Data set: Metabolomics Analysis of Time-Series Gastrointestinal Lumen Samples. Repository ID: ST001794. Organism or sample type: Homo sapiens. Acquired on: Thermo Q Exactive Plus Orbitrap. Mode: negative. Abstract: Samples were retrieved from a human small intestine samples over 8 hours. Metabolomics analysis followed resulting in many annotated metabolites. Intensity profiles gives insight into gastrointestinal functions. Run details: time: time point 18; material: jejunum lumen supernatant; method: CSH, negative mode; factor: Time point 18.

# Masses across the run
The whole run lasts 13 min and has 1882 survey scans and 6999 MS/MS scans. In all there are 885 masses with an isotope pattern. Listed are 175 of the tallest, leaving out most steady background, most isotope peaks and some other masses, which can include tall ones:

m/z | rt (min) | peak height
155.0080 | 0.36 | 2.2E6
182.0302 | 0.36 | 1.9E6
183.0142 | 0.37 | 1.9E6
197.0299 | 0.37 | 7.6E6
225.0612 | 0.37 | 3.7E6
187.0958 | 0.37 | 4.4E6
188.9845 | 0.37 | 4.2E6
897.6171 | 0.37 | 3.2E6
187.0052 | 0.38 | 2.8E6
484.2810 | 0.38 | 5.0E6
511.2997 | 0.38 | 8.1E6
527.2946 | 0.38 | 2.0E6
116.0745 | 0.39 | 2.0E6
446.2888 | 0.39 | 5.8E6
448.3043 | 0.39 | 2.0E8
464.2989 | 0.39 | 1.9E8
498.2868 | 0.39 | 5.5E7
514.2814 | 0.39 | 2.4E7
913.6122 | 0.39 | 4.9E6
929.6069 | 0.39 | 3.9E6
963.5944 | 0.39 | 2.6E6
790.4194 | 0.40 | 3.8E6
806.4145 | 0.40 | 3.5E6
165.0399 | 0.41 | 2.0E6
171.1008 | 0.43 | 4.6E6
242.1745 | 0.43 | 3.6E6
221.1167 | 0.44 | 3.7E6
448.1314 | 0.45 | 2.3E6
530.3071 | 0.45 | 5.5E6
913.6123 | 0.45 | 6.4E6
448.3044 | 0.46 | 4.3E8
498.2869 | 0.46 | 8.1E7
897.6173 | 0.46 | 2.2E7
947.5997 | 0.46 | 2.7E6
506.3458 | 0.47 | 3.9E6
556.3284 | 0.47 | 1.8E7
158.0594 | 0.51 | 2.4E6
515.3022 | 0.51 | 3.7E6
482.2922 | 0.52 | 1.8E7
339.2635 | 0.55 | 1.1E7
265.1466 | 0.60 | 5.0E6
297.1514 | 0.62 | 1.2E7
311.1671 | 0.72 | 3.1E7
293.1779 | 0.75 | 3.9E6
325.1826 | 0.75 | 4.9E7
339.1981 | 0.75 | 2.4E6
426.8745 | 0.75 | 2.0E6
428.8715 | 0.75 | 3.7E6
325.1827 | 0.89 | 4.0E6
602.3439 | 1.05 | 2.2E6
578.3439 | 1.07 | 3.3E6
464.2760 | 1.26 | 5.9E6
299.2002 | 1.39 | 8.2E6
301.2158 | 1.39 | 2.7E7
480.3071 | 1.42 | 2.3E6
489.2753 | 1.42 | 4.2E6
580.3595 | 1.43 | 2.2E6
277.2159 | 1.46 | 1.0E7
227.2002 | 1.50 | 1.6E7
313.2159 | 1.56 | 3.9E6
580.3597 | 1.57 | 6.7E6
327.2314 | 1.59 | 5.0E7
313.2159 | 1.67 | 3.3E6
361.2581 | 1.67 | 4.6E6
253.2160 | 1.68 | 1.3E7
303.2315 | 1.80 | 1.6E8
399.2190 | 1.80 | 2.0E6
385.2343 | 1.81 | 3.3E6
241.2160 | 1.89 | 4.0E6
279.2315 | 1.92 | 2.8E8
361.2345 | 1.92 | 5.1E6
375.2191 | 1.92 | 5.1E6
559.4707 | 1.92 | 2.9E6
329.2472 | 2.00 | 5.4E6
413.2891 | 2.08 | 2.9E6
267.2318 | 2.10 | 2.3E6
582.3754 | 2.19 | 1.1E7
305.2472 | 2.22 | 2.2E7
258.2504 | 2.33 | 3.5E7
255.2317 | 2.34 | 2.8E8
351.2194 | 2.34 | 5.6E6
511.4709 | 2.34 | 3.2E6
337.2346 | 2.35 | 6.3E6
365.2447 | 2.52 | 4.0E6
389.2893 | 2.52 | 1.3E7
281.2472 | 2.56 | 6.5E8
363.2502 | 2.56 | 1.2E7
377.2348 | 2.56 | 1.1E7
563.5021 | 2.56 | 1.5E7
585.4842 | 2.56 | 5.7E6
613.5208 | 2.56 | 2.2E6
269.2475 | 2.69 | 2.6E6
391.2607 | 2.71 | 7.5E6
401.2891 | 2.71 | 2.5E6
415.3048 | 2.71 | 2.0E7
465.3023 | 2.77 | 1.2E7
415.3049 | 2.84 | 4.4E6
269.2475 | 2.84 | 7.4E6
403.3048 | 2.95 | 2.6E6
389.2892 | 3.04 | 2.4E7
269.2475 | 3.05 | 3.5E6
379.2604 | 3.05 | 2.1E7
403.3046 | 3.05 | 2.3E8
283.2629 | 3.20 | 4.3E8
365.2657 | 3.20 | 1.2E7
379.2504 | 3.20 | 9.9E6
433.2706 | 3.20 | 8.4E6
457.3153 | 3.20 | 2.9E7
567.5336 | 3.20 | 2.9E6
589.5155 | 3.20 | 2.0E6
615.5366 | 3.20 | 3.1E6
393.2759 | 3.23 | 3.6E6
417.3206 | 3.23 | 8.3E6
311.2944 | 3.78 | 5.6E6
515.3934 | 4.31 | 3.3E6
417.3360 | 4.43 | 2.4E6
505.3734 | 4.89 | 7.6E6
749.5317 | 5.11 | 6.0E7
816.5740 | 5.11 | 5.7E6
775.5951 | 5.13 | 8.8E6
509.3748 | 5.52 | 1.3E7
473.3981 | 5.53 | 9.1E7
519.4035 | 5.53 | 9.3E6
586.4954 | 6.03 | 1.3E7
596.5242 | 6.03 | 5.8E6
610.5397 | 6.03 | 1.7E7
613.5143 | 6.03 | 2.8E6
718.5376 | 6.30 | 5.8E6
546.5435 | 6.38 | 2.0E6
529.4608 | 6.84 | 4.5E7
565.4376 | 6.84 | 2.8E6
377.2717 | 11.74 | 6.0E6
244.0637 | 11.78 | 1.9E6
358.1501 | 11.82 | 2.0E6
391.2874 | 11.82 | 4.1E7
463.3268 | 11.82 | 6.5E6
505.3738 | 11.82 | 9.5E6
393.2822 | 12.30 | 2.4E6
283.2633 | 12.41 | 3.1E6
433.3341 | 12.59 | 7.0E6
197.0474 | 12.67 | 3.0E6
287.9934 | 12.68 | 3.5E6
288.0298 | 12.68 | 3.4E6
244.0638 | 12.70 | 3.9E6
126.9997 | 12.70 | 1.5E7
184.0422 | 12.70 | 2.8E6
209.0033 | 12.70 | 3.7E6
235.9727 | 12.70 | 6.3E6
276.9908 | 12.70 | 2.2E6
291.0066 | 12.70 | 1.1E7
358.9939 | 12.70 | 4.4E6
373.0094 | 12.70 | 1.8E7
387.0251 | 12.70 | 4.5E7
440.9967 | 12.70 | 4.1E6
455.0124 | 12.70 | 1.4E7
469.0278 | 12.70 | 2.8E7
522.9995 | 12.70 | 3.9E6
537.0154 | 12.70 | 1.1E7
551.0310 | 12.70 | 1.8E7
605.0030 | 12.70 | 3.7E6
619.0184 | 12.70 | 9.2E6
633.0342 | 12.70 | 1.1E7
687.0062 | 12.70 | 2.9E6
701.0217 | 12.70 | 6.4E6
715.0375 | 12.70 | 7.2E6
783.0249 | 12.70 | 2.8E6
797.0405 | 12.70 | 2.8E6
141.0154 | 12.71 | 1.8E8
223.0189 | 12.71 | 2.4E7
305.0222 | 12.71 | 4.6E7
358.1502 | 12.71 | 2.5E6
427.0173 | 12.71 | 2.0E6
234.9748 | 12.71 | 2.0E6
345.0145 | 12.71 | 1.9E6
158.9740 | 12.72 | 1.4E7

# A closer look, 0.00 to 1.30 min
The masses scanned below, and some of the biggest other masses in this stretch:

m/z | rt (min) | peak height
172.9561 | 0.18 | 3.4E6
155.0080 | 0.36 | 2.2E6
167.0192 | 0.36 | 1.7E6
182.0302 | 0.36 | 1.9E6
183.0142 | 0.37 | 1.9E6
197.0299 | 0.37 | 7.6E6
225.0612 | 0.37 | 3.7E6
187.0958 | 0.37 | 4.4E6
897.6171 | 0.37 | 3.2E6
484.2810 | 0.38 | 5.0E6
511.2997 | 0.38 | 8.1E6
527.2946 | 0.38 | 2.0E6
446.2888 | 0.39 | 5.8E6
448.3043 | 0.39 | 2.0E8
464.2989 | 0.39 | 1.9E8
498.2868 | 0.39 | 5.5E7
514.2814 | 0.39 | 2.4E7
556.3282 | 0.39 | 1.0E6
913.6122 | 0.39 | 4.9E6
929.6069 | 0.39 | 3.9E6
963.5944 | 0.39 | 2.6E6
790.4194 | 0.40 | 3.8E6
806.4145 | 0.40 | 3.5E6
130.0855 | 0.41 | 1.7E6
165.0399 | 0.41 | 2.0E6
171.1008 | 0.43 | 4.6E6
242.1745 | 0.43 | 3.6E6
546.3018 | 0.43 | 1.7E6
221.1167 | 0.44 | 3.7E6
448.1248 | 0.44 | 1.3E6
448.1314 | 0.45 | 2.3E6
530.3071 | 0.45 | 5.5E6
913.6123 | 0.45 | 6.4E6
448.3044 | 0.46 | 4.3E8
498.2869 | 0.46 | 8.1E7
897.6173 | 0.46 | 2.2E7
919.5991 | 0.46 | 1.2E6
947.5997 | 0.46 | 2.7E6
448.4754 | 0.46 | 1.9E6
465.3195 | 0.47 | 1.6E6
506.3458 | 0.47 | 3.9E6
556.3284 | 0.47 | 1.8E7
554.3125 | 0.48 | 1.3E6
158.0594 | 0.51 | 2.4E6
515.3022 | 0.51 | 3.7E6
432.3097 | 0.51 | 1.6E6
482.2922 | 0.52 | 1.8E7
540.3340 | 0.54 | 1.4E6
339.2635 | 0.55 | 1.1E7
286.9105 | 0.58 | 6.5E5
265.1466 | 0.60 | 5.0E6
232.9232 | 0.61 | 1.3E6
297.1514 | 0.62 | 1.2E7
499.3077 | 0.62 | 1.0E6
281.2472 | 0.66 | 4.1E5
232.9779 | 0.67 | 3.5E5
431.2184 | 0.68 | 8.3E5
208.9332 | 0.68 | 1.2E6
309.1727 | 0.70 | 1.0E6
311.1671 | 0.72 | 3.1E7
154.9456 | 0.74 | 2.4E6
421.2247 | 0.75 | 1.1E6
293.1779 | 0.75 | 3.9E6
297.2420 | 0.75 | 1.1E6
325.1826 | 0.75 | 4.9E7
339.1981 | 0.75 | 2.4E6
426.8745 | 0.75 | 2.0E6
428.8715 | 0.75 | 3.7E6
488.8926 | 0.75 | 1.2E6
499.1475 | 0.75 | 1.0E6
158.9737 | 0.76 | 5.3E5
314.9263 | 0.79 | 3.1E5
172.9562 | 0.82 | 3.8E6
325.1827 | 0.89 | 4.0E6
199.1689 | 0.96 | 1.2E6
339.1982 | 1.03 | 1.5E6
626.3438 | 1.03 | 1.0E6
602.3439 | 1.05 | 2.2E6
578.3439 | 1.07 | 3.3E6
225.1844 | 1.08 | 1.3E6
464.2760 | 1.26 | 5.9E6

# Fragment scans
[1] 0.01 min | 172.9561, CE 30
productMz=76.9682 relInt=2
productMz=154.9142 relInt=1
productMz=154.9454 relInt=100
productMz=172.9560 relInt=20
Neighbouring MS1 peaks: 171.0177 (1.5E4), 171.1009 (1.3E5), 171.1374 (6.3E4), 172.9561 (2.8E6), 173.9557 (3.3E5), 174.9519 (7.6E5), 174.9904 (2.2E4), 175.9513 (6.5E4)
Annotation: The ion is C7H3Cl2O-. Possibly formed in the source. (p = 0.96)

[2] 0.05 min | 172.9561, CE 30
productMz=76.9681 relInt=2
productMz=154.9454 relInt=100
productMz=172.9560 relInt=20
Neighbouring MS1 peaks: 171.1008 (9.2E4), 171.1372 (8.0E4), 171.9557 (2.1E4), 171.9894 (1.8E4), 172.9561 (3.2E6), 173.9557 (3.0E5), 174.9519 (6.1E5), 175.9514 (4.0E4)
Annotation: The ion is C7H3Cl2O-. Possibly formed in the source. (p = 0.96)

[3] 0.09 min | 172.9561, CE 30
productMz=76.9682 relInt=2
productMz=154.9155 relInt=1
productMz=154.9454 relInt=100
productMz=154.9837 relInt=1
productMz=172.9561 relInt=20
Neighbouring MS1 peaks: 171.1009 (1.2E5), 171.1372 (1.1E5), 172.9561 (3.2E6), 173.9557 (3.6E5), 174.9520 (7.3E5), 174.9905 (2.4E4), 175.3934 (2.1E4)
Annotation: The ion is C7H3Cl2O-. Possibly formed in the source. (p = 0.95)

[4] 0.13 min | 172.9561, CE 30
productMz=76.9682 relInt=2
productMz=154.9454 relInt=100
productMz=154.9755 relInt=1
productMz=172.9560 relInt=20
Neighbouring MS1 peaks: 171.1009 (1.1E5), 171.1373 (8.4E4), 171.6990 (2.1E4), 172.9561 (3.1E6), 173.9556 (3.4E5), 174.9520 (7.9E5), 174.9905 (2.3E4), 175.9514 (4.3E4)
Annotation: The ion is C7H3Cl2O-. Possibly formed in the source. (p = 0.92)

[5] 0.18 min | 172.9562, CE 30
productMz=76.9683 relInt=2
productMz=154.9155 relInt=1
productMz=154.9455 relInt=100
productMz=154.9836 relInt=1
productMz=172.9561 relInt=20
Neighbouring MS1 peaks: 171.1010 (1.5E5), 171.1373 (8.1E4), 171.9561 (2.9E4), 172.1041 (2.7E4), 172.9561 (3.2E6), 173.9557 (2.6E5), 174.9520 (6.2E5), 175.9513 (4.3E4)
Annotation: The ion is C7H3Cl2O-. Possibly formed in the source. (p = 0.92)

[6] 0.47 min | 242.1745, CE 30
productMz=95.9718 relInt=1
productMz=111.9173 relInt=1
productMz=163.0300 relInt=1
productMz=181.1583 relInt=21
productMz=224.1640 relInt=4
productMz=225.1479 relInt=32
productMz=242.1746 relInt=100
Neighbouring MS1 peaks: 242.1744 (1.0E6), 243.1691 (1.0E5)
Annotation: Likely formula C13H25NO3 ([M-H]-, ion C13H24NO3-). (p = 1.00). Likely class: Fatty Acyls.
Peak assignments:
m/z 181.1583 C12H21O- loss of CH3NO2
m/z 224.1640 C13H22NO2- loss of H2O
m/z 225.1479 C13H21O3- loss of NH3
m/z 242.1746 precursor
Possible structures for C13H25NO3 [M-H]- (probability):
0.17 13-amino-13-oxotridecanoic acid, NC(=O)CCCCCCCCCCCC(=O)O (in silico)
0.83 none of these

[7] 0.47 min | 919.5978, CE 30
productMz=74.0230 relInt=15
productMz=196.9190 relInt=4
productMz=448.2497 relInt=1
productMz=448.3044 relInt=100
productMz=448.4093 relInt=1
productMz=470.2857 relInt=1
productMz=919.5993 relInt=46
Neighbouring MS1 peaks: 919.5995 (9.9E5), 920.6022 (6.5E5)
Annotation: Tentative composition C52H84N2NaO10-. This ion alone may not settle the call. (p = 0.75).
Peak assignments:
m/z 448.3044 C26H42NO5-
m/z 919.5993 precursor

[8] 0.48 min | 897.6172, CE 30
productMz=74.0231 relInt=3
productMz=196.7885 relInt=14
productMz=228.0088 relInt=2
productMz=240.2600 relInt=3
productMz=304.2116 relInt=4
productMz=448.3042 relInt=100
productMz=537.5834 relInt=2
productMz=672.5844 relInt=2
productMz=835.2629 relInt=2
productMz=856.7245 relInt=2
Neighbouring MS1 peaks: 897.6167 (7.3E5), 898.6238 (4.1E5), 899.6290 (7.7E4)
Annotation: The ion is C52H85N2O10-. (p = 0.98). Likely class: Steroids and steroid derivatives. This ion alone may not settle the call.
Peak assignments:
m/z 304.2116 C15H30NO5-
m/z 448.3042 C26H42NO5-

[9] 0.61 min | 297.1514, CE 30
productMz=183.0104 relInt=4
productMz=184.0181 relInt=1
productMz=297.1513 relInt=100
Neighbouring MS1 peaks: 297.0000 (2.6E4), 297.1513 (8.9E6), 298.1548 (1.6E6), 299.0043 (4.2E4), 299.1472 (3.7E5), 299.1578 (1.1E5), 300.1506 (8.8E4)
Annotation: Likely formula C16H26O3S ([M-H]-, ion C16H25O3S-). (p = 0.92). Likely class: Benzene and substituted derivatives. A better scan would help confirm this.
Peak assignments:
m/z 183.0104 C8H7O3S- loss of C8H18
m/z 297.1513 precursor
Possible structures for C16H26O3S [M-H]- (probability):
0.21 4-decan-2-ylbenzenesulfonic acid, CCCCCCCCC(C)c1ccc(S(=O)(=O)O)cc1
0.05 4-decan-3-ylbenzenesulfonic acid, CCCCCCCC(CC)c1ccc(S(=O)(=O)O)cc1
0.04 C10-LAS, CCCCCCC(CCC)c1ccc(S(=O)(=O)O)cc1
0.04 4-decan-5-ylbenzenesulfonic acid, CCCCCC(CCCC)c1ccc(S(=O)(=O)O)cc1
0.66 none of these

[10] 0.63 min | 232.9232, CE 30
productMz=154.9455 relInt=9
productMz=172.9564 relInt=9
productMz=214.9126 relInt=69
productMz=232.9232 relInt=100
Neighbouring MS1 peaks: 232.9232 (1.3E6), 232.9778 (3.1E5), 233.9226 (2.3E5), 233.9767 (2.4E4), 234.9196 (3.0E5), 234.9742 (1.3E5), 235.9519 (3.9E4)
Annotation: Reads as inorganic or metal-containing ion. (p = 0.80)

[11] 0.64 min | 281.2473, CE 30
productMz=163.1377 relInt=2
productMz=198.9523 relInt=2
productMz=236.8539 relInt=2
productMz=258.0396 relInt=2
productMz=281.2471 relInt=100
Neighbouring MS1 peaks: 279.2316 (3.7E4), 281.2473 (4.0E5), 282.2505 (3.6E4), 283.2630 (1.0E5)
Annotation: Tentative composition C18H33O2-. A better scan would help confirm this.

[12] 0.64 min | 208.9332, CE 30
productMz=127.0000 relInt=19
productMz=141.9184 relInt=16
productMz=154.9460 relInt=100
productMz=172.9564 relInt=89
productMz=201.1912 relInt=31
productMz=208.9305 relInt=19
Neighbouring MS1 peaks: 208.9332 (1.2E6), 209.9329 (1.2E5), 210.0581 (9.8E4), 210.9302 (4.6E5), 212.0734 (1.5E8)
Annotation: Tentative composition C7H4Cl3O-. (p = 0.62).
Peak assignments:
m/z 172.9564 C7H3Cl2O- loss of HCl
m/z 208.9305 precursor

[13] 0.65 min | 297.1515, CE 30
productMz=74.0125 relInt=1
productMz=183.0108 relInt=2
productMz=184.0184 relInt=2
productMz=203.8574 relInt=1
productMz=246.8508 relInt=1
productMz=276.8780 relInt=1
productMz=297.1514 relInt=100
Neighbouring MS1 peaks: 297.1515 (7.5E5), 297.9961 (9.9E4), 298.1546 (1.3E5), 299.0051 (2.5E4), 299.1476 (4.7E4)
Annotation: Likely formula C16H26O3S ([M-H]-, ion C16H25O3S-). (p = 0.92). Likely class: Benzene and substituted derivatives. A better scan would help confirm this.
Peak assignments:
m/z 183.0108 C8H7O3S- loss of C8H18
m/z 184.0184 C8H8O3S-•
m/z 297.1514 precursor
Possible structures for C16H26O3S [M-H]- (probability):
0.21 4-decan-2-ylbenzenesulfonic acid, CCCCCCCCC(C)c1ccc(S(=O)(=O)O)cc1
0.05 4-decan-3-ylbenzenesulfonic acid, CCCCCCCC(CC)c1ccc(S(=O)(=O)O)cc1
0.04 C10-LAS, CCCCCCC(CCC)c1ccc(S(=O)(=O)O)cc1
0.04 4-decan-5-ylbenzenesulfonic acid, CCCCCC(CCCC)c1ccc(S(=O)(=O)O)cc1
0.66 none of these

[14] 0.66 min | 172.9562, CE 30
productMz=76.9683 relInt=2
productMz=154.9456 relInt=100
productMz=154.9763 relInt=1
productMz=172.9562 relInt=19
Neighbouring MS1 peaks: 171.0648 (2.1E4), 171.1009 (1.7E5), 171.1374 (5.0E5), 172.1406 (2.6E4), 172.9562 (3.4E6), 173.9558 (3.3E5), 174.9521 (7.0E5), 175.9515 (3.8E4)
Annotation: Tentative composition C7H3Cl2O-. Possibly formed in the source. (p = 0.83)

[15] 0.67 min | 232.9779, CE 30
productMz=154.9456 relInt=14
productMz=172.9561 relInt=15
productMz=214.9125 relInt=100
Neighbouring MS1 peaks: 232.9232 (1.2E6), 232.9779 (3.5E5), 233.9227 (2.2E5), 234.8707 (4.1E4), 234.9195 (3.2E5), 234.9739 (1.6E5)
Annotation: Reads as inorganic or metal-containing ion. (p = 0.80) The spectrum may be mixed.

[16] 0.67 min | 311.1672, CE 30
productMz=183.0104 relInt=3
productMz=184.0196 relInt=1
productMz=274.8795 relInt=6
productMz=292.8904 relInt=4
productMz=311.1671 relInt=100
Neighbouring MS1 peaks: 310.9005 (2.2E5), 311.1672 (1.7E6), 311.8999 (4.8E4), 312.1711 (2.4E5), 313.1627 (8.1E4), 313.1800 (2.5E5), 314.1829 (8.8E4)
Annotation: Tentative composition C17H27O3S-. A better scan would help confirm this.

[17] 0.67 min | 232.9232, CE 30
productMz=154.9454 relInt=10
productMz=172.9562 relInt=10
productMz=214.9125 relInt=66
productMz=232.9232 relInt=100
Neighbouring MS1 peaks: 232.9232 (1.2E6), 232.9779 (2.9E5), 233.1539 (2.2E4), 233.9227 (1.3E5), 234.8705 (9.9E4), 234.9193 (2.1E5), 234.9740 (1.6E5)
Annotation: Reads as inorganic or metal-containing ion. (p = 0.80)

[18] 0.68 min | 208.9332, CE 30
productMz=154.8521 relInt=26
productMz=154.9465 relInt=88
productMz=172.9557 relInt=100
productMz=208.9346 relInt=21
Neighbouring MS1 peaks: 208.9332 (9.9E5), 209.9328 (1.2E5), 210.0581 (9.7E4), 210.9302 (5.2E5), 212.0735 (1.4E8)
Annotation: Tentative composition C7H4Cl3O-. A better scan would help confirm this.

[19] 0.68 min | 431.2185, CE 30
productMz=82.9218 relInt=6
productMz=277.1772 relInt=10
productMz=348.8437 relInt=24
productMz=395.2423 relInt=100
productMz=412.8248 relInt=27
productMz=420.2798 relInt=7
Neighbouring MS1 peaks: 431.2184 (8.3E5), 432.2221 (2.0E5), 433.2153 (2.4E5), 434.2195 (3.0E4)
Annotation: Tentatively CC(C)(C)c1cc(CCC(=O)OCC(CO)(CO)CO)cc(C(C)(C)C)c1O (C22H36O6, [M+Cl]-). This ion alone may not settle the call. (p = 0.54).
Peak assignments:
m/z 395.2423 C22H35O6- loss of HCl

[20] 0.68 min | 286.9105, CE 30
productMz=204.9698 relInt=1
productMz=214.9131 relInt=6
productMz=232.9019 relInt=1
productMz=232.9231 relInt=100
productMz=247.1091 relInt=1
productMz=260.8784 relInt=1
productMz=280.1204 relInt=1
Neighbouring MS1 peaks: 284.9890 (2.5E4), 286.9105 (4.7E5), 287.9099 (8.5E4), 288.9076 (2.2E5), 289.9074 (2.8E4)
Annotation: Ranked ion formulas (unconfirmed): C10H5BrClO3- 0.48.

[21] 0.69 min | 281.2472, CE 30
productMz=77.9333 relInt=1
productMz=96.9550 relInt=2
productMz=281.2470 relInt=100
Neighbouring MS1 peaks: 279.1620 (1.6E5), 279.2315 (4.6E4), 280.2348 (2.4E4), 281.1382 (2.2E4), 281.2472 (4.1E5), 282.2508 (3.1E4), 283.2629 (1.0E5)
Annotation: Tentative composition C18H33O2-. A better scan would help confirm this.

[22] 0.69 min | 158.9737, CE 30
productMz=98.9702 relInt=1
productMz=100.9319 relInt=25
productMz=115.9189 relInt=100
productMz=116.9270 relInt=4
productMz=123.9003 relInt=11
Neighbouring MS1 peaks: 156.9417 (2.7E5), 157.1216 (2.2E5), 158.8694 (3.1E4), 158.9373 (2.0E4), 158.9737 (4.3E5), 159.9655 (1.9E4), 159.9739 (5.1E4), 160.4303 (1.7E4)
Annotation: Reads as inorganic or metal-containing ion. (p = 0.80)

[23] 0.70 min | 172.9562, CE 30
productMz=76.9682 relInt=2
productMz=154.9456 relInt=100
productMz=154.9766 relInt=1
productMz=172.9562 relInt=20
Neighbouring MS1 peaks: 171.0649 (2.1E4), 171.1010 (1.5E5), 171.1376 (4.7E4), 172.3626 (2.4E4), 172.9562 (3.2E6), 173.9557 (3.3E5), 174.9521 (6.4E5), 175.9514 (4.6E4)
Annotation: Tentative composition C7H3Cl2O-. Possibly formed in the source. (p = 0.88)

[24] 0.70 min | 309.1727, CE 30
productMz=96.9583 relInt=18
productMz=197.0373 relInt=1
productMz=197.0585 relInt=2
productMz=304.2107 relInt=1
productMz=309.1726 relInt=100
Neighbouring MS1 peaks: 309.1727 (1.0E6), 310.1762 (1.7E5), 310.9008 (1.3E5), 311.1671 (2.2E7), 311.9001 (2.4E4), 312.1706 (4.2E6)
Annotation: The ion is C14H29O5S-. A better scan would help confirm this.

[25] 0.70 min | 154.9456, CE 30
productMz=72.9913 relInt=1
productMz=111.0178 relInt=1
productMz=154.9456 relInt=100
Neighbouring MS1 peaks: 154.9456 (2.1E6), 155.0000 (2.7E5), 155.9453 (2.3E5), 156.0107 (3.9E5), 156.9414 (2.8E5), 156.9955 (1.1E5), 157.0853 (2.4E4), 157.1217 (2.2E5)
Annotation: Tentative composition C7HCl2-. Possibly formed in the source.

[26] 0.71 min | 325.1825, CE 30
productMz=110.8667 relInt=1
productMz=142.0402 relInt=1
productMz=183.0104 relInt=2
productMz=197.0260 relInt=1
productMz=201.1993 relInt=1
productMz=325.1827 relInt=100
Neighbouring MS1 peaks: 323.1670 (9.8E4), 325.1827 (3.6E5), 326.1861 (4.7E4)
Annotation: The ion is C18H29O3S-. A better scan would help confirm this.

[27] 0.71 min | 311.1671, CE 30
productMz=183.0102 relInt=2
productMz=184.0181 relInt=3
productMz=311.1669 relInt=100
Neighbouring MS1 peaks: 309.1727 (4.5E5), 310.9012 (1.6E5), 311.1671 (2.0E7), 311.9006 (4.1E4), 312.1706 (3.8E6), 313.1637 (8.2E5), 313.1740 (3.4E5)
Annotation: The ion is C17H27O3S-. A better scan would help confirm this.

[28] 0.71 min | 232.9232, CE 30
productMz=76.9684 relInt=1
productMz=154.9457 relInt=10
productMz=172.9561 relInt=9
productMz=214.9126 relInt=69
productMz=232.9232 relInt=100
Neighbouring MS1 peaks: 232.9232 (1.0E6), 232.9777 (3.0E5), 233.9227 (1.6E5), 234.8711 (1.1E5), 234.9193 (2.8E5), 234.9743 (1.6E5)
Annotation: Reads as inorganic or metal-containing ion. A better scan would help confirm this. (p = 0.78)

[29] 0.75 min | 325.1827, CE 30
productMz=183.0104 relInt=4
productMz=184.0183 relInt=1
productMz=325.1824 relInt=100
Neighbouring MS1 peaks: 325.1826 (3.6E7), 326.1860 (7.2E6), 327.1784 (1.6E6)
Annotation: Likely formula C18H30O3S ([M-H]-, ion C18H29O3S-). A better scan would help confirm this. (p = 0.93).
Peak assignments:
m/z 183.0104 C8H7O3S- loss of C10H22
m/z 184.0183 C8H8O3S-•
m/z 325.1824 precursor
Possible structures for C18H30O3S [M-H]- (probability):
0.16 4-dodecan-3-ylbenzenesulfonic acid, CCCCCCCCCC(CC)c1ccc(S(=O)(=O)O)cc1
0.11 4-dodecan-6-ylbenzenesulfonic acid, CCCCCCC(CCCCC)c1ccc(S(=O)(=O)O)cc1
0.06 4-dodecan-2-ylbenzenesulfonic acid, CCCCCCCCCCC(C)c1ccc(S(=O)(=O)O)cc1
0.05 Dodecylbenzenesulfonic acid, CCCCCCCCCCCCc1ccc(S(=O)(=O)O)cc1
0.62 none of these

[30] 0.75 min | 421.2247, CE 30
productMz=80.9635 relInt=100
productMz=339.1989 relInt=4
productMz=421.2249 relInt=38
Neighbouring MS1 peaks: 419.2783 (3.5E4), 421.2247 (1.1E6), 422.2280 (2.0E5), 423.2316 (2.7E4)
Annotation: The ion is C20H37O7S-. A better scan would help confirm this. Much of the strong signal is not assigned to this ion.

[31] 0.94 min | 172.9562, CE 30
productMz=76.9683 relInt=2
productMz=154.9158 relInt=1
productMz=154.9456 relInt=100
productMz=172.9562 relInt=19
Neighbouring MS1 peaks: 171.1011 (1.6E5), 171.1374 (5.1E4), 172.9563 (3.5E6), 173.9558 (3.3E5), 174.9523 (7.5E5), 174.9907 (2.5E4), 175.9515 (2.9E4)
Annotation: The ion is C7H3Cl2O-. Possibly formed in the source. (p = 0.92)

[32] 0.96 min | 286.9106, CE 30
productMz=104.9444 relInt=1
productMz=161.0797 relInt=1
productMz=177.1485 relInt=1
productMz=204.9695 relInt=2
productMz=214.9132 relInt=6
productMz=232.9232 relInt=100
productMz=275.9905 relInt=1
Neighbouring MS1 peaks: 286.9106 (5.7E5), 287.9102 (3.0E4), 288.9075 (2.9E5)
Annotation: Reads as metal adduct ion. (p = 0.62)

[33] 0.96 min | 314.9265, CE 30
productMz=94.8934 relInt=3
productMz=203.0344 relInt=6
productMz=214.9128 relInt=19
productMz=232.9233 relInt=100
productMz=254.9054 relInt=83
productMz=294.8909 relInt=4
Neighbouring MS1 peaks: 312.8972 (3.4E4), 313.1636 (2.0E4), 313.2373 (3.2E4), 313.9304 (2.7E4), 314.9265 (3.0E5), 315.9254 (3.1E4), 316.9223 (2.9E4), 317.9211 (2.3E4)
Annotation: Reads as inorganic or metal-containing ion. (p = 0.80)

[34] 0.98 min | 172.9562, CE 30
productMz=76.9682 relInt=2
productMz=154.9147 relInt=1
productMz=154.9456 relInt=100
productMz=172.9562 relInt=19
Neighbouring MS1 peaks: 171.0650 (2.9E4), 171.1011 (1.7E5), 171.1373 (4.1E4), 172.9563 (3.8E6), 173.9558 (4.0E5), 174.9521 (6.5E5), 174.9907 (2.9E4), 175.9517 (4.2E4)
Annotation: The ion is C7H3Cl2O-. Possibly formed in the source. (p = 0.92)

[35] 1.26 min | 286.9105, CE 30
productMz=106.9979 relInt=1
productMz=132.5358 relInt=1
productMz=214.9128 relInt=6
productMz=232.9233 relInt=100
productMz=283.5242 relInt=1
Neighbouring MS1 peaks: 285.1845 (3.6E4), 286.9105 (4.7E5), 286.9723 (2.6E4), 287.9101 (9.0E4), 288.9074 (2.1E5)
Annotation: Reads as inorganic or metal-containing ion. A better scan would help confirm this. (p = 0.78)

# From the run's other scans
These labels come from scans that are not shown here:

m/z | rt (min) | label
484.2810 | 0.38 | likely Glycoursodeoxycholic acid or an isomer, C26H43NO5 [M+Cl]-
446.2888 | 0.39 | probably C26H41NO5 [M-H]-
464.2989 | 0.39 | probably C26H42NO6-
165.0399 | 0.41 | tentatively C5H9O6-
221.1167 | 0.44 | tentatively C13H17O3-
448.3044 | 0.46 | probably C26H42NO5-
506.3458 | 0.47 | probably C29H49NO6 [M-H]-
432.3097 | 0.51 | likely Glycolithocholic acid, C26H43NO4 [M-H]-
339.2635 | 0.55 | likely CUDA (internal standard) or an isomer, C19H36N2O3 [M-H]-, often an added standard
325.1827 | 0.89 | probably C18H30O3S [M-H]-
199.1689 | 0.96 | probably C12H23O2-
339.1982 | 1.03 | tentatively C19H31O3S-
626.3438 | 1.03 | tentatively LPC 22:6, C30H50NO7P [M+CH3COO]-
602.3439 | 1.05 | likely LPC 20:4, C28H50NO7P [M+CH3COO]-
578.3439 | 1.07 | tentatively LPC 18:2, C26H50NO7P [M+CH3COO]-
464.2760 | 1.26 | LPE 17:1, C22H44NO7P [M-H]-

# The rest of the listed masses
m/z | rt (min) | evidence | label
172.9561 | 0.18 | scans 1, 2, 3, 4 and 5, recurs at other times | probably C7H3Cl2O- (perhaps background, or a peak's tail)
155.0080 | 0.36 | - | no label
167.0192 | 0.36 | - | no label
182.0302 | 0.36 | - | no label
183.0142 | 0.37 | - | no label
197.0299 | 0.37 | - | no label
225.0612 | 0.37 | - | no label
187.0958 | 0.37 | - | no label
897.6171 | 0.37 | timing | probably [2M-H]- of the molecule that gives 484.2810 (likely Glycoursodeoxycholic acid or an isomer)
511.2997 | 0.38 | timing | probably [M+NO3]- of the molecule that gives 484.2810 (likely Glycoursodeoxycholic acid or an isomer)
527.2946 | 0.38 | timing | probably [M+NO3]- of the molecule that gives 464.2989 (C26H43NO6)
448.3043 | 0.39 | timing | probably [M-H]- of the molecule that gives 484.2810 (likely Glycoursodeoxycholic acid or an isomer)
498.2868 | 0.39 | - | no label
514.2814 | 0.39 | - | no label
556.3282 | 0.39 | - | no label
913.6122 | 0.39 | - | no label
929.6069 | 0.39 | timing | probably [2M-H]- of the molecule that gives 464.2989 (C26H43NO6)
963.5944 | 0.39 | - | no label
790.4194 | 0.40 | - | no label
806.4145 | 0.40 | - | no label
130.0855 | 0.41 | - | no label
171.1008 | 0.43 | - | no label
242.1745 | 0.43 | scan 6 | probably C13H25NO3 [M-H]-
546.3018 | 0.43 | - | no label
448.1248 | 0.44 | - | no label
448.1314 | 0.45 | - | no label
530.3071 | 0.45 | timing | probably [M-H+CH3COONa]- of the molecule that gives 448.3044 (C26H43NO5)
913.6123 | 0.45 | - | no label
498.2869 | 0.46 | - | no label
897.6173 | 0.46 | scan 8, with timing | probably [2M-H]- of the molecule that gives 448.3044 (C26H43NO5)
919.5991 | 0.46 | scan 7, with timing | probably [2M+Na-2H]- of the molecule that gives 448.3044 (C26H43NO5)
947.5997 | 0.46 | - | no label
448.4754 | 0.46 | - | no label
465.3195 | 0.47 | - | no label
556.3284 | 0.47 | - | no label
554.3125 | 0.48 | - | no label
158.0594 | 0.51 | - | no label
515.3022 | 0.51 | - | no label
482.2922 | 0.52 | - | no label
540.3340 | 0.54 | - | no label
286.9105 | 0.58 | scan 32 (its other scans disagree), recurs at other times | probably a metal adduct ion (perhaps background, or a peak's tail)
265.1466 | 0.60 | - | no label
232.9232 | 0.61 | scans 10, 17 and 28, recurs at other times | probably an inorganic or metal-containing ion (perhaps background, or a peak's tail)
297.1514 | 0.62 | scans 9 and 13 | probably C16H26O3S [M-H]-
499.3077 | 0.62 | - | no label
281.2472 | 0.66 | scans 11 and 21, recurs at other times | tentatively C18H33O2- (perhaps background, or a peak's tail)
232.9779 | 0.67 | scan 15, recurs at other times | probably an inorganic or metal-containing ion (perhaps background, or a peak's tail)
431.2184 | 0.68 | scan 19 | tentatively CC(C)(C)c1cc(CCC(=O)OCC(CO)(CO)CO)cc(C(C)(C)C)c1O, C22H36O6 [M+Cl]-, usually a lab contaminant
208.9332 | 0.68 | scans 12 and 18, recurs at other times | tentatively C7H4Cl3O- (perhaps background, or a peak's tail)
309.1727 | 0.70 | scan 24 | probably C14H29O5S-
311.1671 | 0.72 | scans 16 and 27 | tentatively C17H27O3S-
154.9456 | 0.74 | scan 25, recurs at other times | tentatively C7HCl2- (perhaps background, or a peak's tail)
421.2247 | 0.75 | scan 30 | probably C20H37O7S- (the spectrum may be mixed)
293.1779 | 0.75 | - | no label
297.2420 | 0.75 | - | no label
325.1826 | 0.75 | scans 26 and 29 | probably C18H30O3S [M-H]-
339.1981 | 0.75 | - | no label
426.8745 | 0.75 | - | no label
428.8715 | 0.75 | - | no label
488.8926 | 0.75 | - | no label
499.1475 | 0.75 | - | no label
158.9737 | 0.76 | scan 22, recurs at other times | probably an inorganic or metal-containing ion (perhaps background, or a peak's tail)
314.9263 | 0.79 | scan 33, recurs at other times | probably an inorganic or metal-containing ion (perhaps background, or a peak's tail)
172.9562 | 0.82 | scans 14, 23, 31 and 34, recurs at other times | tentatively C7H3Cl2O- (perhaps background, or a peak's tail)
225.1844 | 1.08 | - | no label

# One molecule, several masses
- At 0.38 min, 4 masses probably come from one molecule, likely Glycoursodeoxycholic acid or an isomer (C26H43NO5): 484.2810 [M+Cl]-, 448.3043 [M-H]-, 511.2997 [M+NO3]- and 897.6171 [2M-H]-.
- At 0.39 min, 3 masses probably come from one molecule, C26H43NO6: 464.2989 [M-H]-, 527.2946 [M+NO3]- and 929.6069 [2M-H]-.
- At 0.46 min, 4 masses probably come from one molecule, C26H43NO5: 448.3044 [M-H]-, 530.3071 [M-H+CH3COONa]-, 897.6173 [2M-H]- and 919.5991 [2M+Na-2H]-.